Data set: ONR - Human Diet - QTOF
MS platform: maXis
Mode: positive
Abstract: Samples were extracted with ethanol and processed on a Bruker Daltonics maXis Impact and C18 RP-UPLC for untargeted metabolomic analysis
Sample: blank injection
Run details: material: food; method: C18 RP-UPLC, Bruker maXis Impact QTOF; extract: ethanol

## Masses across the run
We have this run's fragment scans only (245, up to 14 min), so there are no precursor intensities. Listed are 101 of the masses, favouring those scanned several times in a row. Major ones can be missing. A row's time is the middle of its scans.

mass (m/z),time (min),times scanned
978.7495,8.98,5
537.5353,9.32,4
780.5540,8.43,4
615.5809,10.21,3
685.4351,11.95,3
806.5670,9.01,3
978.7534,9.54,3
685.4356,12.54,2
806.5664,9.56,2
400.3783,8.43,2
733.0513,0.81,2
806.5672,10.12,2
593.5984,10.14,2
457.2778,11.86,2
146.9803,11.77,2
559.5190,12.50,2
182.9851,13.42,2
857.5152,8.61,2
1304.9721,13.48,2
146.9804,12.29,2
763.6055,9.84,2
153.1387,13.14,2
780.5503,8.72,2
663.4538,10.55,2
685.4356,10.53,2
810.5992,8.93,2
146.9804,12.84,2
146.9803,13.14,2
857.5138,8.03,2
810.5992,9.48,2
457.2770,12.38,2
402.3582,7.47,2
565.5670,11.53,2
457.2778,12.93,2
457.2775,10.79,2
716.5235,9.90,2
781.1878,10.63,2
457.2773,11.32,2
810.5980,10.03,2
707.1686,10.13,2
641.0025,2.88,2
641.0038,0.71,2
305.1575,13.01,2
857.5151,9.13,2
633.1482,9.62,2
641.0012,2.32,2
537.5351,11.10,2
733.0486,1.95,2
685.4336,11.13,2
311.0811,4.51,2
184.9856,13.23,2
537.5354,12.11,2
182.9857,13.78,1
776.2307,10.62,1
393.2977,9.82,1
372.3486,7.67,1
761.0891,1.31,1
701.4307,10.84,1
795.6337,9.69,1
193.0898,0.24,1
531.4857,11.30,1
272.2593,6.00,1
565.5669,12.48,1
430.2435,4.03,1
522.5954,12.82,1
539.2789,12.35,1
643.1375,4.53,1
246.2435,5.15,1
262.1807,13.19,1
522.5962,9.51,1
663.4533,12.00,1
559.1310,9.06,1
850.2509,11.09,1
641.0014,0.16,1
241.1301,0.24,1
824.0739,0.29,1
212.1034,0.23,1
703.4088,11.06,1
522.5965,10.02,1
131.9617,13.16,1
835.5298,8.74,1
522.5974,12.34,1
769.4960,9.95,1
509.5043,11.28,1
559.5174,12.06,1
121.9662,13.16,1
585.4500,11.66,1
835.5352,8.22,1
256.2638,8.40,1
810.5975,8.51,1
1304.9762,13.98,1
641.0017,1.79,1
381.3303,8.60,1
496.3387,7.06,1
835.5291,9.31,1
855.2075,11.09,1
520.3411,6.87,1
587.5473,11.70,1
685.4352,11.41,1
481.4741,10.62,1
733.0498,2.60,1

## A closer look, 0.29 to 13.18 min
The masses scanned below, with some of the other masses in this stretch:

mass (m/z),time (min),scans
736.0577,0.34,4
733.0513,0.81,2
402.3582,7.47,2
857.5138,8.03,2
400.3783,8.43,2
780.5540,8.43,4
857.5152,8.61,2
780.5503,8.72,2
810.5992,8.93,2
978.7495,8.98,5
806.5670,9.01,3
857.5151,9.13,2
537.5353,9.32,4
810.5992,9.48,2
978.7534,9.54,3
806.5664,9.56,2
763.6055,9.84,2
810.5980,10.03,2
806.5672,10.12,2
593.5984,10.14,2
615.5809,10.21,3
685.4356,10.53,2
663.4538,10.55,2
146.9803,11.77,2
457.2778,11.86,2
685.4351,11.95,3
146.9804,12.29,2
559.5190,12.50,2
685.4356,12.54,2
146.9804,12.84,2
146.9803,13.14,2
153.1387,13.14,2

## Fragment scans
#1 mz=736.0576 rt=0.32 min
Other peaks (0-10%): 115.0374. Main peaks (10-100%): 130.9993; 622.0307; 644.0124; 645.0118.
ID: Best formula C26H15F2N7O17 as [M+H]+; not identified further.

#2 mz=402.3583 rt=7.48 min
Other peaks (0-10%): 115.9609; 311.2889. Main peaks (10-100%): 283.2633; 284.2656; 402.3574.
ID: The ion is C23H48NO4+. Confidence 0.95.
Peaks:
- 283.2633 = C18H35O2+ (C5H13NO2 lost)
- 402.3574 = precursor

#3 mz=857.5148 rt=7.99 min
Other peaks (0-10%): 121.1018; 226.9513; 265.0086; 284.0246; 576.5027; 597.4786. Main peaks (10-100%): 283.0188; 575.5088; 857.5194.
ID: Likely formula C43H79O13P ([M+Na]+, ion C43H79NaO13P+). Confidence 0.98. Class: Glycerophospholipids.
Peaks:
- 121.1018 = C9H13+
- 265.0086 = C6H11NaO8P+
- 283.0188 = C6H13NaO9P+
- 857.5194 = precursor

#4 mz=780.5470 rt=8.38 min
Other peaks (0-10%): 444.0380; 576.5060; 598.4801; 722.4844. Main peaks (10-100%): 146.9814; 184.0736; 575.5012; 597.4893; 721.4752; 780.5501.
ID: The ion is C42H80NNaO8P+. Confidence 0.98. Class: Glycerophospholipids.
Peaks:
- 146.9814 = C2H5NaO4P+
- 575.5012 = C35H68NaO4+
- 597.4893 = C39H65O4+
- 721.4752 = C39H71NaO8P+ (C3H9N lost)
- 780.5501 = precursor

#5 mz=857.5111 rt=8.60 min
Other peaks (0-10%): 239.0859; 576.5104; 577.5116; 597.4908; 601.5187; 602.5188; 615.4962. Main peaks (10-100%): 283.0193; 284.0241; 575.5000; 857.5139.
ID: Likely formula C43H79O13P ([M+Na]+, ion C43H79NaO13P+). Confidence 0.98. Class: Glycerophospholipids.
Peaks:
- 283.0193 = C6H13NaO9P+
- 575.5000 = C35H68NaO4+
- 857.5139 = precursor

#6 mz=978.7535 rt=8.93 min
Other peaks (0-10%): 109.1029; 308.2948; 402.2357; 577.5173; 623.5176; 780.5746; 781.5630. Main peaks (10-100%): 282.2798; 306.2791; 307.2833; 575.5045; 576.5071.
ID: Likely formula C57H104NO9P ([M+H]+, ion C57H105NO9P+). Confidence 0.97.
Peaks:
- 282.2798 = C18H36NO+
- 306.2791 = C20H36NO+
- 308.2948 = C20H38NO+
- 575.5045 = C37H67O4+
- 577.5173 = C37H69O4+
- 623.5176 = C38H72O4P+
Possible structures for C57H104NO9P [M+H]+ (probability):
- CCCCCC=CCC=CCCCCCCCC(=O)NCCOP(=O)(O)OCC(COC(=O)CCCCCCCCCCCCCCC)OC(=O)CCCCCCCC=CCC=CCCCCC 45%
- CCCCCC=CCC=CCCCCCCCC(=O)NCCOP(=O)(O)OCC(COC(=O)CCCCCCCC=CCC=CCCCCC)OC(=O)CCCCCCCCCCCCCCC 25%
- other 30%

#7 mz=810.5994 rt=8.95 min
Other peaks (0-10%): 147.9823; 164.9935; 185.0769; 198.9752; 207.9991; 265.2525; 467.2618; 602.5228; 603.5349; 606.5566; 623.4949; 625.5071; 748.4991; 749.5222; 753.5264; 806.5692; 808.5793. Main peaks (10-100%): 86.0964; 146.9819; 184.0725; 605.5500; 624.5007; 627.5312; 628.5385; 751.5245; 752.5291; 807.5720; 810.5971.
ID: The ion is C44H86NNaO8P+. Confidence 0.95. Class: Glycerophospholipids.
Peaks:
- 86.0964 = C5H12N+
- 146.9819 = C2H5NaO4P+
- 207.9991 = C3H8NNaO6P+
- 627.5312 = C39H72NaO4+ (C5H14NO4P lost)
- 628.5385 = C35H76NNaO4P+ (C9H10O4 lost)
- 751.5245 = C41H77NaO8P+ (C3H9N lost)
- 810.5971 = precursor

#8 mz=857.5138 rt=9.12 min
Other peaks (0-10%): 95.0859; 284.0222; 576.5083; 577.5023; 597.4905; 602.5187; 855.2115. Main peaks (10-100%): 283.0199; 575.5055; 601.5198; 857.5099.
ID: Likely formula C43H79O13P ([M+Na]+, ion C43H79NaO13P+). Confidence 0.98. Class: Glycerophospholipids.
Peaks:
- 283.0199 = C6H13NaO9P+
- 575.5055 = C37H67O4+
- 597.4905 = C39H65O4+
- 601.5198 = C39H69O4+
- 857.5099 = precursor

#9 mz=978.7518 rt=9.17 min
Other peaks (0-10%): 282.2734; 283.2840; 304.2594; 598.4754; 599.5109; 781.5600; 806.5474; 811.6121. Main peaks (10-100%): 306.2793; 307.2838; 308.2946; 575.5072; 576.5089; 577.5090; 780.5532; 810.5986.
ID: Likely formula C57H104NO9P ([M+H]+, ion C57H105NO9P+). Confidence 0.96. Class: Glycerophospholipids.
Peaks:
- 306.2793 = C20H36NO+
- 308.2946 = C20H38NO+
- 575.5072 = C40H65NO+•
- 780.5532 = C44H79NO8P+ (C13H26O lost)
- 810.5986 = C46H85NO8P+ (C11H20O lost)
Possible structures for C57H104NO9P [M+H]+ (probability):
- CCCCCC=CCC=CCCCCCCCC(=O)NCCOP(=O)(O)OCC(COC(=O)CCCCCCCCCCCCCCC)OC(=O)CCCCCCCC=CCC=CCCCCC 45%
- CCCCCC=CCC=CCCCCCCCC(=O)NCCOP(=O)(O)OCC(COC(=O)CCCCCCCC=CCC=CCCCCC)OC(=O)CCCCCCCCCCCCCCC 25%
- other 30%

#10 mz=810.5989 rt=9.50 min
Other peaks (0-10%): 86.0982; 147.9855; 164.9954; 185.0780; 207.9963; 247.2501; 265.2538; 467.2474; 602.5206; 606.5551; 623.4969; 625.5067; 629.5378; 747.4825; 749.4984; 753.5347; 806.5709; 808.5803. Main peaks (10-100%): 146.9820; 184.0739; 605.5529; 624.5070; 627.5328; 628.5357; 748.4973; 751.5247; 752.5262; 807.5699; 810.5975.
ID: The ion is C44H86NNaO8P+. Confidence 0.95. Class: Glycerophospholipids.
Peaks:
- 146.9820 = C2H5NaO4P+
- 265.2538 = C18H33O+
- 624.5070 = C35H72NNaO4P+ (C9H14O4 lost)
- 751.5247 = C41H77NaO8P+ (C3H9N lost)
- 810.5975 = precursor

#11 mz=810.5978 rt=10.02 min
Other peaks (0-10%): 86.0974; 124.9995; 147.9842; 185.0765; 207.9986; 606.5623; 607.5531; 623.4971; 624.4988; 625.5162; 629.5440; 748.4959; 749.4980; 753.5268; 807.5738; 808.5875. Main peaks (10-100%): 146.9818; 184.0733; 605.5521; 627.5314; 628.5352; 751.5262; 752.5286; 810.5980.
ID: The ion is C44H86NNaO8P+. Confidence 0.95. Class: Glycerophospholipids.
Peaks:
- 86.0974 = C5H12N+
- 146.9818 = C2H5NaO4P+
- 605.5521 = C39H73O4+
- 606.5623 = C42H72NO+
- 624.4988 = C33H71NO7P+ (C11H15NaO lost)
- 627.5314 = C39H72NaO4+ (C5H14NO4P lost)
- 751.5262 = C41H77NaO8P+ (C3H9N lost)
- 810.5980 = precursor

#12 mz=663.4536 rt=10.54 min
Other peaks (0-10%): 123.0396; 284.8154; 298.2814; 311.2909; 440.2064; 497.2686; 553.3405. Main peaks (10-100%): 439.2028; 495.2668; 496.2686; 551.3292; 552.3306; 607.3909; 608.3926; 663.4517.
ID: Tris(2,4-di-tert-butylphenyl)phosphate, C42H63O4P, [M+H]+, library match (level 2). SMILES CC(C)(C)c1ccc(OP(=O)(Oc2ccc(C(C)(C)C)cc2C(C)(C)C)Oc2ccc(C(C)(C)C)cc2C(C)(C)C)c(C(C)(C)C)c1. (Organic acids and derivatives > Organic phosphoric acids and derivatives).
Peaks:
- 439.2028 = C26H32O4P+
- 495.2668 = C30H40O4P+ (C12H24 lost)
- 551.3292 = C34H48O4P+ (C8H16 lost)
- 607.3909 = C38H56O4P+ (C4H8 lost)
- 663.4517 = precursor

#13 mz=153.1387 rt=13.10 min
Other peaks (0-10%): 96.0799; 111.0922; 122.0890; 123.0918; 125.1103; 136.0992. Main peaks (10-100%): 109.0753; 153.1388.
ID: The ion is C9H17N2+. Confidence 1.00. Class: Azepanes.
Peaks:
- 96.0799 = C6H10N+ (C3H7N lost)
- 109.0753 = C6H9N2+ (C3H8 lost)
- 111.0922 = C6H11N2+ (C3H6 lost)
- 123.0918 = C7H11N2+ (C2H6 lost)
- 153.1388 = precursor

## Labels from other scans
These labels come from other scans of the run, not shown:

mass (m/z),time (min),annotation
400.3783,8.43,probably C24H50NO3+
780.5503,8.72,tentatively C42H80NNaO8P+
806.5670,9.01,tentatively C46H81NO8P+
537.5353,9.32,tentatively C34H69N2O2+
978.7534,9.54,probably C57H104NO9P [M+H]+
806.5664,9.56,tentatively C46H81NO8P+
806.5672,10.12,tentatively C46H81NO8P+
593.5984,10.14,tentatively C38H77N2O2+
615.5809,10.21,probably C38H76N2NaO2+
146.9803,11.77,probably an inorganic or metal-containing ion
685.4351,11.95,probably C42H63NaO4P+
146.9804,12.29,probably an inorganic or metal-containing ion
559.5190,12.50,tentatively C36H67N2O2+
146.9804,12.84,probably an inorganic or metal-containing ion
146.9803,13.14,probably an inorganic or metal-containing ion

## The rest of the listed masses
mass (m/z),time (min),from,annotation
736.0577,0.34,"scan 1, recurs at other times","probably C26H15F2N7O17 [M+H]+ (perhaps background, or a peak's tail)"
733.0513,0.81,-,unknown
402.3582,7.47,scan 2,C23H48NO4+
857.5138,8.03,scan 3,probably C43H79O13P [M+Na]+
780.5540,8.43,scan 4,C42H80NNaO8P+
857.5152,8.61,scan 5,probably C43H79O13P [M+Na]+
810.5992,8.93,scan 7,C44H86NNaO8P+
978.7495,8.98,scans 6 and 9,probably C57H104NO9P [M+H]+
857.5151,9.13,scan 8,probably C43H79O13P [M+Na]+
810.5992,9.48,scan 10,C44H86NNaO8P+
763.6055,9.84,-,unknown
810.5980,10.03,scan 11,C44H86NNaO8P+
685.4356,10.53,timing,"probably [M+Na]+ of the molecule that gives 663.4538 (putatively Tris(2,4-di-tert-butylphenyl)phosphate), usually a lab contaminant"
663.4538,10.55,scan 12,"putatively Tris(2,4-di-tert-butylphenyl)phosphate, C42H63O4P [M+H]+, usually a lab contaminant"
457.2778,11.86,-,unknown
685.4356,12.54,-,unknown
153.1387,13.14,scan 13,C9H17N2+

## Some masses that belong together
- At 10.55 min, 2 masses probably come from one molecule, putatively Tris(2,4-di-tert-butylphenyl)phosphate (C42H63O4P), usually a lab contaminant: 663.4538 [M+H]+ and 685.4356 [M+Na]+.